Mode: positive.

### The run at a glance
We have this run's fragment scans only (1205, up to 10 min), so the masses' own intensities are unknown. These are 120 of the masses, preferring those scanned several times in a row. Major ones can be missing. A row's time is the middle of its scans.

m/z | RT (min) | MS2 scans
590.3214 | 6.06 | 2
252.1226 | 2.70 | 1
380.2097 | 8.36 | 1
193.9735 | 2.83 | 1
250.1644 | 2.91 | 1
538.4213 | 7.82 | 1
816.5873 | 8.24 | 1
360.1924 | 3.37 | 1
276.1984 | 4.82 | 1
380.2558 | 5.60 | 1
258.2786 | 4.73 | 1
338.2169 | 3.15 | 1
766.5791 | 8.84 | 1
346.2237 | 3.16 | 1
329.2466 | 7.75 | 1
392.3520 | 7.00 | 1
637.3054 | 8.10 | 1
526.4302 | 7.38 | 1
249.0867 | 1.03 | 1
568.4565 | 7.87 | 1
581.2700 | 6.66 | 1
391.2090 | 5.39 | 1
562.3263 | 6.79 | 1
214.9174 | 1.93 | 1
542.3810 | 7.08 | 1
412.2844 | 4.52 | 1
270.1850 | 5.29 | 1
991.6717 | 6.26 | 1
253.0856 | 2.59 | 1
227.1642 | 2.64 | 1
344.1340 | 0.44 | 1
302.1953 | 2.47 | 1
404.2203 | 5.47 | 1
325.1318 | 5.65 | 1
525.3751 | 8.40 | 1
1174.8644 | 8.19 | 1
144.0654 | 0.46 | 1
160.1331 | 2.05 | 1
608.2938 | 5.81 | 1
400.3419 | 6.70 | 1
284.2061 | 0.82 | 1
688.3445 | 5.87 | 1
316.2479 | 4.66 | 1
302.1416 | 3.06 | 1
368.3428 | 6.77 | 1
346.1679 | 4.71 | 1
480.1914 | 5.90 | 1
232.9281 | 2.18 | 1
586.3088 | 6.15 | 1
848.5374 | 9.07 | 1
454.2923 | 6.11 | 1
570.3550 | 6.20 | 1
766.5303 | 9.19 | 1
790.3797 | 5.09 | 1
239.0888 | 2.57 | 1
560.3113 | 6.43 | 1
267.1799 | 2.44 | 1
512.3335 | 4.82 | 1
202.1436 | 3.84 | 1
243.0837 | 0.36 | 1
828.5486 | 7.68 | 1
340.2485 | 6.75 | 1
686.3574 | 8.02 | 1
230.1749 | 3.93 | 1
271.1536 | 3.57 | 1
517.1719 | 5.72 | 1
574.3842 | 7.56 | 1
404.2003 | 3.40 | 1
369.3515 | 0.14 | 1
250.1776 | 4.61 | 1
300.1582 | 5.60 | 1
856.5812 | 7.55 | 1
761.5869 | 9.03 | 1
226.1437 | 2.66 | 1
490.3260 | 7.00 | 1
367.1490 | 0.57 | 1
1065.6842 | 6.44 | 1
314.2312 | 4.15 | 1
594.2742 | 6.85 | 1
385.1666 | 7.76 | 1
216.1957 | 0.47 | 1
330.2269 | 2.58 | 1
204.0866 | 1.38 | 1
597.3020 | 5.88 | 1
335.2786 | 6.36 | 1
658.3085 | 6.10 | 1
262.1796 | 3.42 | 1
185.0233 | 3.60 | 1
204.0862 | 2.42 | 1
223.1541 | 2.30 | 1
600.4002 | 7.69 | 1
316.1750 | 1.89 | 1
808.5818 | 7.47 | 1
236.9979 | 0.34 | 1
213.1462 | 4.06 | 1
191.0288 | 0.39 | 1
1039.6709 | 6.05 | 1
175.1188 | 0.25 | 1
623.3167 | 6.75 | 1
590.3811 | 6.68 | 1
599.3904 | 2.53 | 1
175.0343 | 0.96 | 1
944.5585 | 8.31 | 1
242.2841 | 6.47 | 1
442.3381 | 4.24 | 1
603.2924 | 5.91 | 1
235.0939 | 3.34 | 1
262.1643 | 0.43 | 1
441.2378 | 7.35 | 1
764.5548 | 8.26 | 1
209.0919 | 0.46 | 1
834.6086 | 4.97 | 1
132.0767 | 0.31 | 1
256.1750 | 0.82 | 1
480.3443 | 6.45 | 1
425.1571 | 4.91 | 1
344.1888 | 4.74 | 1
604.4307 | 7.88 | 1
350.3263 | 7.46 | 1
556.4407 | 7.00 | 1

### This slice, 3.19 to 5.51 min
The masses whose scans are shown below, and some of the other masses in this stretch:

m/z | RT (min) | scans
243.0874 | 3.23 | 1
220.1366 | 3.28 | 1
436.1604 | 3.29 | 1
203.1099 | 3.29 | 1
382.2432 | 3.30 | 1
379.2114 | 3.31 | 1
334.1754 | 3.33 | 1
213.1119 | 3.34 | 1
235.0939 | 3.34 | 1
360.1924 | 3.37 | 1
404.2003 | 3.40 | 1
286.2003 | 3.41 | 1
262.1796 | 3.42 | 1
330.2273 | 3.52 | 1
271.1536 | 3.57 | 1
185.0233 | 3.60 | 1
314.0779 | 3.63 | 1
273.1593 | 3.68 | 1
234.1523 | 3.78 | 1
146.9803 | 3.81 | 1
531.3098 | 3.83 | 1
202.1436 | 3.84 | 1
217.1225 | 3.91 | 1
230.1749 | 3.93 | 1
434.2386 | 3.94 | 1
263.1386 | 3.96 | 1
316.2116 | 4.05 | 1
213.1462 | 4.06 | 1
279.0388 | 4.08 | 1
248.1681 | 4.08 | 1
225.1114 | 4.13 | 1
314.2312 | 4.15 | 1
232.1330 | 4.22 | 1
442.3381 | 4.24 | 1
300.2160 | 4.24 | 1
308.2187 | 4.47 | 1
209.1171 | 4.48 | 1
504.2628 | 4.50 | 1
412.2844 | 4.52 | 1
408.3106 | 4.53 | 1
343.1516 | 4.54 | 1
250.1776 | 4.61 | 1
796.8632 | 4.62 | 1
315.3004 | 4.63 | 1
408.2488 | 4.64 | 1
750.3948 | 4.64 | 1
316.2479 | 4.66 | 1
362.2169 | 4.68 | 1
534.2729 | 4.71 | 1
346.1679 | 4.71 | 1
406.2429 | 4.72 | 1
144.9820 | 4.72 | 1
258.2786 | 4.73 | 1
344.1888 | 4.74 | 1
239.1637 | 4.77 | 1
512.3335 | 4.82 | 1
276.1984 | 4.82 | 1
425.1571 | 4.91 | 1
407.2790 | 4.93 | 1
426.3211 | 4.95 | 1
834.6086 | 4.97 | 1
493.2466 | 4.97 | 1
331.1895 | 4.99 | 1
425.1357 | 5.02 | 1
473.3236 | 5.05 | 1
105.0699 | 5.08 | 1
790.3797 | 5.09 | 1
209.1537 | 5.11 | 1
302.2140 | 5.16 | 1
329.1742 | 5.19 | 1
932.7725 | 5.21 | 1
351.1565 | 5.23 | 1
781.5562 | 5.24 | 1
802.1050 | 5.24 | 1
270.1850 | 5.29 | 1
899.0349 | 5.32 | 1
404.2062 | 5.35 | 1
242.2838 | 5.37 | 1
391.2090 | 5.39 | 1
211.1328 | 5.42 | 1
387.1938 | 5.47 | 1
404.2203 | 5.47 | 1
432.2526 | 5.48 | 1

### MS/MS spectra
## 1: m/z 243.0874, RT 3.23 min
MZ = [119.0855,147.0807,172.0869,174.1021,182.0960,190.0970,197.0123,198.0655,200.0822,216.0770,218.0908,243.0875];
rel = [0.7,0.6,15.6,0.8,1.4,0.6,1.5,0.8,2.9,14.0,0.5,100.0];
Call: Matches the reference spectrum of lumichrome. Formula C12H10N4O2, ion [M+H]+, structure Cc1cc2nc3nc(O)nc(O)c3nc2cc1C. Regioisomers cannot be ruled out by MS2.
Annotated peaks:
- m/z 172.0869 C10H10N3+ loss of C2HNO2
- m/z 198.0655 C11H8N3O+ loss of CH3NO
- m/z 200.0822 C11H10N3O+ loss of HNCO
- m/z 216.0770 C11H10N3O2+ loss of HCN
- m/z 243.0875 C12H11N4O2+ (precursor)

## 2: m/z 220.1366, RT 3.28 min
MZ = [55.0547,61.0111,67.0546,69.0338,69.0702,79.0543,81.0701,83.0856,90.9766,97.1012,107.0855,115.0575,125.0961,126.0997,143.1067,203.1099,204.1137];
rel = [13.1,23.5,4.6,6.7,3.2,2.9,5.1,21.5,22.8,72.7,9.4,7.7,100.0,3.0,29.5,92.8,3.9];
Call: Ion formula C10H22NO2S+; adduct and structure open. (p = 0.96). Likely class: Lactones.
Annotated peaks:
- m/z 55.0547 C4H7+ loss of C6H15NO2S
- m/z 61.0111 C2H5S+ loss of C8H17NO2
- m/z 67.0546 C5H7+
- m/z 69.0338 C4H5O+
- m/z 81.0701 C6H9+
- m/z 83.0856 C6H11+ loss of C4H11NO2S
- m/z 97.1012 C7H13+ loss of C3H9NO2S
- m/z 107.0855 C8H11+
- m/z 115.0575 C6H11S+ loss of C4H11NO2
- m/z 125.0961 C8H13O+
- m/z 143.1067 C8H15O2+ loss of C2H7NS
- m/z 203.1099 C10H19O2S+ loss of NH3

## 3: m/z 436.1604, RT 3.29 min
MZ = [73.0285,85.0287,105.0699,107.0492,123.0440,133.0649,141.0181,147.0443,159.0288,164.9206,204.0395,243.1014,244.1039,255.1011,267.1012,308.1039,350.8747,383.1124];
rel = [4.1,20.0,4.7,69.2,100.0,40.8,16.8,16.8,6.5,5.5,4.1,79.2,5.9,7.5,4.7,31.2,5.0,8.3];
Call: C21H26NO9+; most likely C21H22O9 as [M+NH4]+. No structure assigned. (p = 0.99).
Ranked candidates for C21H22O9 [M+NH4]+:
- Equol 7-O-glucuronide, O=C(O)C1OC(Oc2ccc3c(c2)OCC(c2ccc(O)cc2)C3)C(O)C(O)C1O: 0.27
- Equol 4'-O-glucuronide, O=C(O)C1OC(Oc2ccc(C3COc4cc(O)ccc4C3)cc2)C(O)C(O)C1O: 0.09
- none of these: 0.64
Annotated peaks:
- m/z 73.0285 C3H5O2+
- m/z 85.0287 C4H5O2+
- m/z 105.0699 C8H9+
- m/z 107.0492 C7H7O+
- m/z 123.0440 C7H7O2+
- m/z 133.0649 C9H9O+
- m/z 141.0181 C6H5O4+
- m/z 147.0443 C9H7O2+
- m/z 159.0288 C6H7O5+
- m/z 243.1014 C15H15O3+ loss of C6H11NO6
- m/z 255.1011 C16H15O3+ loss of C5H11NO6
- m/z 267.1012 C17H15O3+ loss of C4H11NO6
- m/z 308.1039 C19H16O4+•
- m/z 383.1124 C21H19O7+ loss of 2 H2O + NH3

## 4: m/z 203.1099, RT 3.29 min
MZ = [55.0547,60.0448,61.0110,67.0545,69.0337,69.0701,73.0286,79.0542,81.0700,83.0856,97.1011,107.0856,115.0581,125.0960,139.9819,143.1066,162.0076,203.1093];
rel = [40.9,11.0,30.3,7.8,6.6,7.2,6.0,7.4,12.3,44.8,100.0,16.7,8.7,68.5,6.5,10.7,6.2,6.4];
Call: Ion formula C10H19O2S+; adduct and structure open. (p = 0.98).
Annotated peaks:
- m/z 55.0547 C4H7+ loss of C6H12O2S
- m/z 61.0110 C2H5S+ loss of C8H14O2
- m/z 67.0545 C5H7+ loss of C5H12O2S
- m/z 69.0337 C4H5O+ loss of C6H14OS
- m/z 69.0701 C5H9+ loss of C5H10O2S
- m/z 73.0286 C3H5O2+ loss of C7H14S
- m/z 79.0542 C6H7+
- m/z 81.0700 C6H9+ loss of C4H10O2S
- m/z 83.0856 C6H11+ loss of C4H8O2S
- m/z 97.1011 C7H13+ loss of C3H6O2S
- m/z 107.0856 C8H11+
- m/z 115.0581 C6H11S+ loss of C4H8O2
- m/z 125.0960 C8H13O+ loss of C2H6OS
- m/z 143.1066 C8H15O2+ loss of C2H4S
- m/z 203.1093 C10H19O2S+ (precursor)

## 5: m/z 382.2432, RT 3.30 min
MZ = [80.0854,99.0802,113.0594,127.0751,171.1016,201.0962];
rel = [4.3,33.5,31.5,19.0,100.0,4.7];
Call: Level 4: C17H32O8 | [M+NH4]+.
Annotated peaks:
- m/z 99.0802 C6H11O+
- m/z 113.0594 C6H9O2+
- m/z 127.0751 C7H11O2+
- m/z 171.1016 C9H15O3+

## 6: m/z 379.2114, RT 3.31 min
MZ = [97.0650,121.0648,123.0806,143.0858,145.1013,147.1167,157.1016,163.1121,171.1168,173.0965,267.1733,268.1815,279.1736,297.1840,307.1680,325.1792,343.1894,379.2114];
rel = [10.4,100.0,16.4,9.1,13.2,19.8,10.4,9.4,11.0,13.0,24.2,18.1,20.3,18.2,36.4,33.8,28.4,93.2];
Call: C21H31O6+; most likely C21H30O6 as [M+H]+. No structure assigned. (p = 0.99).
Ranked candidates for C21H30O6 [M+H]+:
- CC12CCC(=O)C=C1CCC1C2C(O)CC2(C)C1CCC2(O)C(=O)C(O)O: 0.15
- 18-hydroxycortisol, CC12CCC(=O)C=C1CCC1C2C(O)CC2(CO)C1CCC2(O)C(=O)CO: 0.08
- CC12CCC(=O)C=C1CC(O)C1C2C(O)CC2(C)C1CCC2(O)C(=O)CO: 0.05
- CC12CCC(=O)C=C1CCC1C2C(O)CC23COC(O)(CO)C2(O)CCC13: 0.05
- CC12CCC(=O)C=C1CCC1C2C(O)CC2(C)C(O)(C(=O)CO)CCC12O: 0.04
- none of these: 0.63
Annotated peaks:
- m/z 97.0650 C6H9O+
- m/z 121.0648 C8H9O+
- m/z 123.0806 C8H11O+
- m/z 143.0858 C11H11+
- m/z 145.1013 C11H13+
- m/z 147.1167 C11H15+
- m/z 157.1016 C12H13+
- m/z 163.1121 C11H15O+
- m/z 171.1168 C13H15+
- m/z 173.0965 C12H13O+
- m/z 267.1733 C19H23O+
- m/z 268.1815 C19H24O+•
- m/z 279.1736 C20H23O+
- m/z 297.1840 C20H25O2+
- m/z 307.1680 C21H23O2+
- m/z 325.1792 C21H25O3+ loss of 3 H2O
- m/z 343.1894 C21H27O4+ loss of 2 H2O
- m/z 379.2114 C21H31O6+ (precursor)

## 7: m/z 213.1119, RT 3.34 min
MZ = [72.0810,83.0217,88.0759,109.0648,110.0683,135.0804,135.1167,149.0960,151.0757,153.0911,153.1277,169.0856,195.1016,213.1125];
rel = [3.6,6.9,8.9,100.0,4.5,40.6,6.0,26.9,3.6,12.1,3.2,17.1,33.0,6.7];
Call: Ion formula C11H17O4+; adduct and structure open. (p = 1.00).
Annotated peaks:
- m/z 109.0648 C7H9O+ loss of C4H8O3
- m/z 135.0804 C9H11O+ loss of C2H6O3
- m/z 135.1167 C10H15+ loss of CH2O4
- m/z 149.0960 C10H13O+ loss of CH2O2 + H2O
- m/z 153.0911 C9H13O2+ loss of C2H4O2
- m/z 169.0856 C9H13O3+ loss of C2H4O
- m/z 195.1016 C11H15O3+ loss of H2O
- m/z 213.1125 C11H17O4+ (precursor)

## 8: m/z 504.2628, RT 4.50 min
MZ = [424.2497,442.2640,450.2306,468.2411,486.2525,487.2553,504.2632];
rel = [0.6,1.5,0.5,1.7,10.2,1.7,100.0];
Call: Mass differences fit H2O to 486.2525, 2 H2O to 468.2411.

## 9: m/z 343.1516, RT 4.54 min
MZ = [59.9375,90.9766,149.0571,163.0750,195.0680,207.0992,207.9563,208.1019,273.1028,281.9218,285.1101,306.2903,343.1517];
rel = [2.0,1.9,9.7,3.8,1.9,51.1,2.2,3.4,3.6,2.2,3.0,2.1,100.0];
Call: [M+Na]+ of C18H24O5; best candidate, uncertain: a Zearalenol, CC1CCCC(O)CCCC=Cc2cc(O)cc(O)c2C(=O)O1. This scan alone may not settle the call. (p = 0.51).
Ranked candidates for C18H24O5 [M+Na]+:
- a Zearalenol, CC1CCCC(O)CCCC=Cc2cc(O)cc(O)c2C(=O)O1: 0.51
- none of these: 0.49
Annotated peaks:
- m/z 149.0571 C7H10NaO2+ loss of C11H14O3
- m/z 163.0750 C10H11O2+ loss of C8H13NaO3
- m/z 207.0992 C10H16NaO3+ loss of C8H8O2
- m/z 285.1101 C15H18NaO4+ loss of C3H6O
- m/z 343.1517 C18H24NaO5+ (precursor)

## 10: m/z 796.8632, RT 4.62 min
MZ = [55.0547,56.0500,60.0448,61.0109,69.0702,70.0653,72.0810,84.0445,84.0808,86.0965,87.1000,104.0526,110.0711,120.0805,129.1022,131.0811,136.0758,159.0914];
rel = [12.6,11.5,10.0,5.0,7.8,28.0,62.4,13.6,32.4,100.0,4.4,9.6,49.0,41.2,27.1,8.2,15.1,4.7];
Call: By mass alone: 136.0758 C8H10NO+, 131.0811 C5H11N2O2+, 129.1022 C6H13N2O+, 120.0805 C8H10N+, 110.0711 C5H8N3+, 86.0965 C5H12N+, 84.0808 C5H10N+, 84.0445 C4H6NO+, 72.0810 C4H10N+, 70.0653 C4H8N+, 69.0702 C5H9+, 60.0448 C2H6NO+, 56.0500 C3H6N+, 55.0547 C4H7+. Commonly read as 136.0758 (tyrosine immonium), 120.0805 (phenylalanine immonium), 110.0711 (histidine immonium), though other structures fit.

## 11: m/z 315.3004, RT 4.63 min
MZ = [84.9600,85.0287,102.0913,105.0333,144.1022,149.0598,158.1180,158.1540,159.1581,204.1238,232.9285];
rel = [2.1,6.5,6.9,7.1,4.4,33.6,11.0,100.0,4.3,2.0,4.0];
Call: Ion formula probably C18H39N2O2+. (p = 0.62).
Annotated peaks:
- m/z 85.0287 C4H5O2+
- m/z 102.0913 C5H12NO+
- m/z 144.1022 C7H14NO2+ loss of C11H25N
- m/z 158.1180 C8H16NO2+ loss of C10H23N
- m/z 158.1540 C9H20NO+ loss of C9H19NO

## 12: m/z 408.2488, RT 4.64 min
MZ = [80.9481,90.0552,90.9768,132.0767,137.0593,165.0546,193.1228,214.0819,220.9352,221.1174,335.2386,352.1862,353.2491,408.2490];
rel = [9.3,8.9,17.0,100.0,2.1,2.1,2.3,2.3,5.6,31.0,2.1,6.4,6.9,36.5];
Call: Candidate ion formulas, none certain: C21H34N3O5+ 0.24. By mass alone: 90.0552 C3H8NO2+.

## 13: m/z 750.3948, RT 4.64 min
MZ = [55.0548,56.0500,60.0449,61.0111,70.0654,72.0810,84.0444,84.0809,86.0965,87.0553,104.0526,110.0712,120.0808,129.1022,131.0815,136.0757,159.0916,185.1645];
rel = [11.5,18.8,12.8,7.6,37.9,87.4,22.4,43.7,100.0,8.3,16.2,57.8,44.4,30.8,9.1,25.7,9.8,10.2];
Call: By mass alone: 159.0916 C10H11N2+, 136.0757 C8H10NO+, 131.0815 C5H11N2O2+, 129.1022 C6H13N2O+, 120.0808 C8H10N+, 110.0712 C5H8N3+, 87.0553 C3H7N2O+, 86.0965 C5H12N+, 84.0809 C5H10N+, 84.0444 C4H6NO+, 72.0810 C4H10N+, 70.0654 C4H8N+, 60.0449 C2H6NO+, 56.0500 C3H6N+, 55.0548 C4H7+. Commonly read as 136.0757 (tyrosine immonium), 120.0808 (phenylalanine immonium), 110.0712 (histidine immonium), though other structures fit.

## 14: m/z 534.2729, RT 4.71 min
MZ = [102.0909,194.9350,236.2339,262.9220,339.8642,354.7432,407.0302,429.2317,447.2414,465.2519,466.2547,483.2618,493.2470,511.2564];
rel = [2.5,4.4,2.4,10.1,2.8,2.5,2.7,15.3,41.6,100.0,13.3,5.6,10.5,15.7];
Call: Candidate ion formulas, none certain: C25H44NO9S+ 0.39.

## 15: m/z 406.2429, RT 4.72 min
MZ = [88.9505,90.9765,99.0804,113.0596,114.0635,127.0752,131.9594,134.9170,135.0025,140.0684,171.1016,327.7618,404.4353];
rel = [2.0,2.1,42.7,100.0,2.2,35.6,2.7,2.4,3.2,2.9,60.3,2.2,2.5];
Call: Candidate ion formulas, none certain: C19H36NO8+ 0.75. The first would be C19H32O8 as [M+NH4]+. Under C19H36NO8+: assigned product ions: 171.1016 C9H15O3+, 127.0752 C7H11O2+, 113.0596 C6H9O2+, 99.0804 C6H11O+.

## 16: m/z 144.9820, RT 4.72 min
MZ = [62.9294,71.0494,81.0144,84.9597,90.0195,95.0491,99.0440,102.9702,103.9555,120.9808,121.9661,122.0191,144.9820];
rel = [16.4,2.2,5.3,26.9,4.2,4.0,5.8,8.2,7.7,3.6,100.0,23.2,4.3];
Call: Likely inorganic or metal-containing ion. (p = 0.80)

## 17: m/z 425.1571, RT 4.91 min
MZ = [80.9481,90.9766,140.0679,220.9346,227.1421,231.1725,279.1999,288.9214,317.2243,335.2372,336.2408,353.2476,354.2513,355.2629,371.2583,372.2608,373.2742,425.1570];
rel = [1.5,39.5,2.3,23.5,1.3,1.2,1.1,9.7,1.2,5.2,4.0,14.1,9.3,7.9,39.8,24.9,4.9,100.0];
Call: Ion formula C22H26NaO7+; adduct and structure open. Another ion of the same compound would help confirm this. Much of the strong signal is not assigned to this ion.

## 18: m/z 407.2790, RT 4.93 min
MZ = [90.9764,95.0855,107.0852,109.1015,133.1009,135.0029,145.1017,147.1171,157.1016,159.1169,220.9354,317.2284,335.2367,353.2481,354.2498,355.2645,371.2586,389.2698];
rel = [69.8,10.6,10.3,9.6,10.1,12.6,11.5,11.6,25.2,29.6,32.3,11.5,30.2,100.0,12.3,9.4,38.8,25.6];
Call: [M+H]+ of C24H38O5; a weak lead is CC(CCC(=O)O)C1CCC2C3C(=O)C(O)C4CC(O)CCC4(C)C3CCC12C or something close to it. (p = 0.60). Likely class: Steroids and steroid derivatives.
Ranked candidates for C24H38O5 [M+H]+:
- CC(CCC(=O)O)C1CCC2C3C(=O)C(O)C4CC(O)CCC4(C)C3CCC12C: 0.09
- 2beta,3beta-Dihydroxy-6-oxo-5alpha-cholan-24-oic Acid, CC(CCC(=O)O)C1CCC2C3CC(=O)C4CC(O)C(O)CC4(C)C3CCC12C: 0.04
- 3alpha,9alpha-Dihydroxy-11-oxo-5beta-cholan-24-oic Acid, CC(CCC(=O)O)C1CCC2C3CCC4CC(O)CCC4(C)C3(O)C(=O)CC12C: 0.03
- none of these: 0.84
Annotated peaks:
- m/z 95.0855 C7H11+
- m/z 107.0852 C8H11+
- m/z 109.1015 C8H13+
- m/z 133.1009 C10H13+
- m/z 145.1017 C11H13+
- m/z 147.1171 C11H15+
- m/z 157.1016 C12H13+
- m/z 159.1169 C12H15+
- m/z 335.2367 C24H31O+
- m/z 353.2481 C24H33O2+ loss of 3 H2O
- m/z 371.2586 C24H35O3+ loss of 2 H2O
- m/z 389.2698 C24H37O4+ loss of H2O

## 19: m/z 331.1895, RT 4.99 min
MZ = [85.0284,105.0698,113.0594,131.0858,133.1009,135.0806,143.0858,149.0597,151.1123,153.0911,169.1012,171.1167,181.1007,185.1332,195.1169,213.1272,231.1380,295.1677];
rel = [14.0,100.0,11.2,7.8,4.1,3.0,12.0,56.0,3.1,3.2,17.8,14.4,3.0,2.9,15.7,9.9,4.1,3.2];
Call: Ion formula probably C20H27O4+. This scan alone may not settle the call. (p = 0.59).
Annotated peaks:
- m/z 85.0284 C4H5O2+
- m/z 105.0698 C8H9+
- m/z 113.0594 C6H9O2+
- m/z 131.0858 C10H11+
- m/z 133.1009 C10H13+ loss of C10H14O4
- m/z 143.0858 C11H11+ loss of C9H16O4
- m/z 149.0597 C9H9O2+ loss of C11H18O2
- m/z 169.1012 C13H13+ loss of C7H14O4
- m/z 171.1167 C13H15+ loss of C7H12O4
- m/z 195.1169 C15H15+ loss of C5H12O4
- m/z 213.1272 C15H17O+ loss of C5H10O3
- m/z 231.1380 C15H19O2+ loss of C5H8O2

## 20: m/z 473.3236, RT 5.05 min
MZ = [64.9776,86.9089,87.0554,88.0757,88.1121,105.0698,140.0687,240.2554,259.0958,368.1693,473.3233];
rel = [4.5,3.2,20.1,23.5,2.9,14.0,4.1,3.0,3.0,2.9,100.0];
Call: Ion formula probably C29H45O5+. This scan alone may not settle the call.

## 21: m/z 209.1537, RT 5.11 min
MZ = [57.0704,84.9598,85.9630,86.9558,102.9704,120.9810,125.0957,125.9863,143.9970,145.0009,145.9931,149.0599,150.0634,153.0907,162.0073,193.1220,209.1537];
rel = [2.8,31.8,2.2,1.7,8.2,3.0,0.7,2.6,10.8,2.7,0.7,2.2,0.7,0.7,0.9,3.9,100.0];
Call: Ion formula probably C13H21O2+. Another ion of the same compound would help confirm this.

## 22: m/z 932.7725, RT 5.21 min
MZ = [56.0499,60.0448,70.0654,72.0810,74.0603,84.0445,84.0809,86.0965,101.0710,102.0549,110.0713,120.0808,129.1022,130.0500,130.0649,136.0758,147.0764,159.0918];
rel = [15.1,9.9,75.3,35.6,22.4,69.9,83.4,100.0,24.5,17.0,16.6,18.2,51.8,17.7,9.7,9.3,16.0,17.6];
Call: By mass alone: 159.0918 C10H11N2+, 147.0764 C5H11N2O3+, 136.0758 C8H10NO+, 130.0649 C9H8N+, 130.0500 C5H8NO3+, 129.1022 C6H13N2O+, 120.0808 C8H10N+, 110.0713 C5H8N3+, 102.0549 C4H8NO2+, 101.0710 C4H9N2O+, 86.0965 C5H12N+, 84.0809 C5H10N+, 84.0445 C4H6NO+, 74.0603 C3H8NO+, 72.0810 C4H10N+, 70.0654 C4H8N+, 60.0448 C2H6NO+, 56.0499 C3H6N+. Commonly read as 159.0918 (tryptophan immonium), 120.0808 (phenylalanine immonium), 110.0713 (histidine immonium), though other structures fit.

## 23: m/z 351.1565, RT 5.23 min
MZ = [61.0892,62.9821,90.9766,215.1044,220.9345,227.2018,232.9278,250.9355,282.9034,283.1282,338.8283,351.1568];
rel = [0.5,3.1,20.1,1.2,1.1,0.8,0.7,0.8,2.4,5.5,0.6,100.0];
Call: Ion formula probably C20H24NaO4+. This scan alone may not settle the call.

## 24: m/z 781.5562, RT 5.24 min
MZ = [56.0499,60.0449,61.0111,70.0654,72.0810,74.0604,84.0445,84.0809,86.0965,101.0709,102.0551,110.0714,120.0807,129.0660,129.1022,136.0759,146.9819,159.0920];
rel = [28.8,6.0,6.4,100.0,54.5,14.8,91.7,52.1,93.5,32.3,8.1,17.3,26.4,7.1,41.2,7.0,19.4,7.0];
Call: By mass alone: 159.0920 C10H11N2+, 136.0759 C8H10NO+, 129.1022 C6H13N2O+, 129.0660 C5H9N2O2+, 120.0807 C8H10N+, 110.0714 C5H8N3+, 102.0551 C4H8NO2+, 101.0709 C4H9N2O+, 86.0965 C5H12N+, 84.0809 C5H10N+, 84.0445 C4H6NO+, 74.0604 C3H8NO+, 72.0810 C4H10N+, 70.0654 C4H8N+, 60.0449 C2H6NO+, 56.0499 C3H6N+. Commonly read as 120.0807 (phenylalanine immonium), 110.0714 (histidine immonium), 84.0809 (lysine or pipecolate immonium), though other structures fit.

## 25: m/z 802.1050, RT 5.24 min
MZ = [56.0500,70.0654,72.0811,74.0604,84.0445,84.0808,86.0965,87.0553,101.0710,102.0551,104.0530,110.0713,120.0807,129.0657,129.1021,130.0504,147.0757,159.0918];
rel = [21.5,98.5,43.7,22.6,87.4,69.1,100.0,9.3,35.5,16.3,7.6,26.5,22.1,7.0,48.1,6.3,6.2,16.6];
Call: By mass alone: 159.0918 C10H11N2+, 130.0504 C5H8NO3+, 129.1021 C6H13N2O+, 129.0657 C5H9N2O2+, 120.0807 C8H10N+, 110.0713 C5H8N3+, 102.0551 C4H8NO2+, 101.0710 C4H9N2O+, 87.0553 C3H7N2O+, 86.0965 C5H12N+, 84.0808 C5H10N+, 84.0445 C4H6NO+, 74.0604 C3H8NO+, 72.0811 C4H10N+, 70.0654 C4H8N+, 56.0500 C3H6N+. Commonly read as 159.0918 (tryptophan immonium), 120.0807 (phenylalanine immonium), 110.0713 (histidine immonium), though other structures fit.

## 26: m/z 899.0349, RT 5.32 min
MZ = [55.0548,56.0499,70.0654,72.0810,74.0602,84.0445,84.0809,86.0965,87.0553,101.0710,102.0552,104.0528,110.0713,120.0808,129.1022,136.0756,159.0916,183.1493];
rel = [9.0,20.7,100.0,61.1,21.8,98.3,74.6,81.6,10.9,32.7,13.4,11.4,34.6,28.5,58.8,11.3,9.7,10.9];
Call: By mass alone: 159.0916 C10H11N2+, 136.0756 C8H10NO+, 129.1022 C6H13N2O+, 120.0808 C8H10N+, 110.0713 C5H8N3+, 102.0552 C4H8NO2+, 101.0710 C4H9N2O+, 87.0553 C3H7N2O+, 86.0965 C5H12N+, 84.0809 C5H10N+, 84.0445 C4H6NO+, 74.0602 C3H8NO+, 72.0810 C4H10N+, 70.0654 C4H8N+, 56.0499 C3H6N+, 55.0548 C4H7+. Commonly read as 120.0808 (phenylalanine immonium), 110.0713 (histidine immonium), 86.0965 (leucine or isoleucine immonium), though other structures fit.

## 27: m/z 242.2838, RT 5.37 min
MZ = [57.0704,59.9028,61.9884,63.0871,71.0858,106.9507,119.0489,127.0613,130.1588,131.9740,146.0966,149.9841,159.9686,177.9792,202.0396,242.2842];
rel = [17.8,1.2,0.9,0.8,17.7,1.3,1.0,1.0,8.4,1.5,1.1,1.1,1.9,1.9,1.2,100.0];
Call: Ion formula C16H36N+; adduct and structure open. (p = 0.98). Likely class: Organonitrogen compounds. This scan alone may not settle the call.
Annotated peaks:
- m/z 57.0704 C4H9+ loss of C12H27N
- m/z 71.0858 C5H11+ loss of C11H25N
- m/z 130.1588 C8H20N+ loss of C8H16
- m/z 242.2842 C16H36N+ (precursor)

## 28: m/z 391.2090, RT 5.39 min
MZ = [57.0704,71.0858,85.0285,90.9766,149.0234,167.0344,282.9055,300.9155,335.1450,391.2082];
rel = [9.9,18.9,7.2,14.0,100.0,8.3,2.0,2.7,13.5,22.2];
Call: C20H32NaO6+; most likely C20H32O6 as [M+Na]+. No structure assigned. This scan alone may not settle the call. (p = 0.76).
Annotated peaks:
- m/z 57.0704 C4H9+
- m/z 71.0858 C5H11+
- m/z 85.0285 C4H5O2+
- m/z 149.0234 C8H5O3+
- m/z 167.0344 C8H7O4+
- m/z 391.2082 C20H32NaO6+ (precursor)

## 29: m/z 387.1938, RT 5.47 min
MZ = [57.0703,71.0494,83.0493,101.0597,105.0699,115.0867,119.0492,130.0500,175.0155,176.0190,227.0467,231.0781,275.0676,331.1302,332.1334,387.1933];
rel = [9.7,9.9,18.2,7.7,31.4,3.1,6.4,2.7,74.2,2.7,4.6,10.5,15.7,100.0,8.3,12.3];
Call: By mass alone: 105.0699 C8H9+, 101.0597 C5H9O2+, 83.0493 C5H7O+, 71.0494 C4H7O+, 57.0703 C4H9+.

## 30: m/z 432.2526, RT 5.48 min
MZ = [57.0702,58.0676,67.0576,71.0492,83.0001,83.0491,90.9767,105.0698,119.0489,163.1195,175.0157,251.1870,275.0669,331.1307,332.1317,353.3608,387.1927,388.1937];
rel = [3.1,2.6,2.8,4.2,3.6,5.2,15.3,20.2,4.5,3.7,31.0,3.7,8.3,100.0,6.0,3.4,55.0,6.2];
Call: By mass alone: 105.0698 C8H9+, 83.0491 C5H7O+.

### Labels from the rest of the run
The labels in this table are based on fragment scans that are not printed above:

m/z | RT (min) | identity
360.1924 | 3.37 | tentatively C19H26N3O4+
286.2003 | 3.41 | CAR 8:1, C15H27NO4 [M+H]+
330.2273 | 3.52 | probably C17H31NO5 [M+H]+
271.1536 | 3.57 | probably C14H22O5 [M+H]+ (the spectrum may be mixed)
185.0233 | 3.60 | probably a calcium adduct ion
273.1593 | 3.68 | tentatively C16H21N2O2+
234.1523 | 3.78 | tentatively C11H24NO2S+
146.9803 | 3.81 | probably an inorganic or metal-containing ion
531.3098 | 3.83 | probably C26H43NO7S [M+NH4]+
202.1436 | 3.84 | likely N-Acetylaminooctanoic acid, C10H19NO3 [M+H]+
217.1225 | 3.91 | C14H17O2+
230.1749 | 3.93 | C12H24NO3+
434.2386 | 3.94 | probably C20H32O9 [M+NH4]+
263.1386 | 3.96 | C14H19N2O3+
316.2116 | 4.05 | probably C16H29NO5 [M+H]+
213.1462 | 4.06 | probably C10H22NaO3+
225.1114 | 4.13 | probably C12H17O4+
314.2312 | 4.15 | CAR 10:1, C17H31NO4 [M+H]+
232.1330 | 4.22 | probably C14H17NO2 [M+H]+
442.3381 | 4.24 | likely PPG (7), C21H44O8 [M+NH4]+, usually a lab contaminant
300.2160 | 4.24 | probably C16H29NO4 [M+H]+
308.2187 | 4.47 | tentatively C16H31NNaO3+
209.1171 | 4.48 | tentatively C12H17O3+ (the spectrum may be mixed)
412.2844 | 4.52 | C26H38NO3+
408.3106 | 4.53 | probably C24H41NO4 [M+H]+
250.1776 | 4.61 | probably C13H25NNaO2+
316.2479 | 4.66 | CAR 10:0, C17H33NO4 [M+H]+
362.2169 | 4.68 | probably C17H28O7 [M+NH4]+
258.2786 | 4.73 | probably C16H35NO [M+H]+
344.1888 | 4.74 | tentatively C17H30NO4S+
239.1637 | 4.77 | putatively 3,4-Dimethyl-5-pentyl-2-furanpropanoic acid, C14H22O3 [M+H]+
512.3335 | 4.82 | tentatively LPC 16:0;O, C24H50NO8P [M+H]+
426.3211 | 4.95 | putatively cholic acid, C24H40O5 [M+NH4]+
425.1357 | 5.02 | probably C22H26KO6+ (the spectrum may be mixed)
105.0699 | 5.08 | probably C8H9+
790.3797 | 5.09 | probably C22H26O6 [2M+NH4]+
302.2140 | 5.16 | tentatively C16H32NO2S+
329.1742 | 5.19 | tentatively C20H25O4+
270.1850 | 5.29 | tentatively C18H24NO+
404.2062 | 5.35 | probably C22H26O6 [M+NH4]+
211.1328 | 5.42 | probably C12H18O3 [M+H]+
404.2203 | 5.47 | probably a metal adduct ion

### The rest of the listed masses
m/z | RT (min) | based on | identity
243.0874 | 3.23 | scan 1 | putatively lumichrome, C12H10N4O2 [M+H]+
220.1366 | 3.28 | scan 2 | C10H22NO2S+
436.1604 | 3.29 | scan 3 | probably C21H22O9 [M+NH4]+
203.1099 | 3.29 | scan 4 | C10H19O2S+
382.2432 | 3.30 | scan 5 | probably C17H32O8 [M+NH4]+
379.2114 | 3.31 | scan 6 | probably C21H30O6 [M+H]+
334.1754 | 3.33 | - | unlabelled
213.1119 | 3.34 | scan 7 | C11H17O4+
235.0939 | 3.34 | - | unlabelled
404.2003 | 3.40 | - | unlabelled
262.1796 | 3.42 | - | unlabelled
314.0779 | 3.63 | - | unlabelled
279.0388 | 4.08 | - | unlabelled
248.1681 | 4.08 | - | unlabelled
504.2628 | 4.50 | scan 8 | unlabelled
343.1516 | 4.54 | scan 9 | tentatively a Zearalenol, C18H24O5 [M+Na]+
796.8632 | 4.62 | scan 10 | unlabelled
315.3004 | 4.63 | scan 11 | tentatively C18H39N2O2+
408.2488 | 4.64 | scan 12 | unlabelled
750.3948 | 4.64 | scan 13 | unlabelled
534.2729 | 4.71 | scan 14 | unlabelled
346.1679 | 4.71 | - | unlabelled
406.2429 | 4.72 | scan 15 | unlabelled
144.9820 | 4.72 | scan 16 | probably an inorganic or metal-containing ion
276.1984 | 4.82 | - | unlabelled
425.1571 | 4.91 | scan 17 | probably C22H26NaO7+ (the spectrum may be mixed)
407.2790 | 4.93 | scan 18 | tentatively CC(CCC(=O)O)C1CCC2C3C(=O)C(O)C4CC(O)CCC4(C)C3CCC12C or an isomer, C24H38O5 [M+H]+
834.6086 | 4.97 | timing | probably [2M+NH4]+ of the molecule that gives 426.3211 (putatively cholic acid)
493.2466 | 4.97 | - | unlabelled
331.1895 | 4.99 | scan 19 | tentatively C20H27O4+
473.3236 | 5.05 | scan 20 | tentatively C29H45O5+
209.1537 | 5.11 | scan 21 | tentatively C13H21O2+
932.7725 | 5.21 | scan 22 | unlabelled
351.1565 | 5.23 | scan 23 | tentatively C20H24NaO4+
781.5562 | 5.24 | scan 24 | unlabelled
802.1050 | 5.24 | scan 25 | unlabelled
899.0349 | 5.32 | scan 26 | unlabelled
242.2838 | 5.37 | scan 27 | probably C16H36N+
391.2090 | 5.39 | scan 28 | probably C20H32O6 [M+Na]+
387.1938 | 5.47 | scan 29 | unlabelled
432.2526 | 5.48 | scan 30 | unlabelled

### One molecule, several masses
- At 4.95 min, 2 masses probably come from one molecule, putatively cholic acid (C24H40O5): 426.3211 [M+NH4]+ and 834.6086 [2M+NH4]+.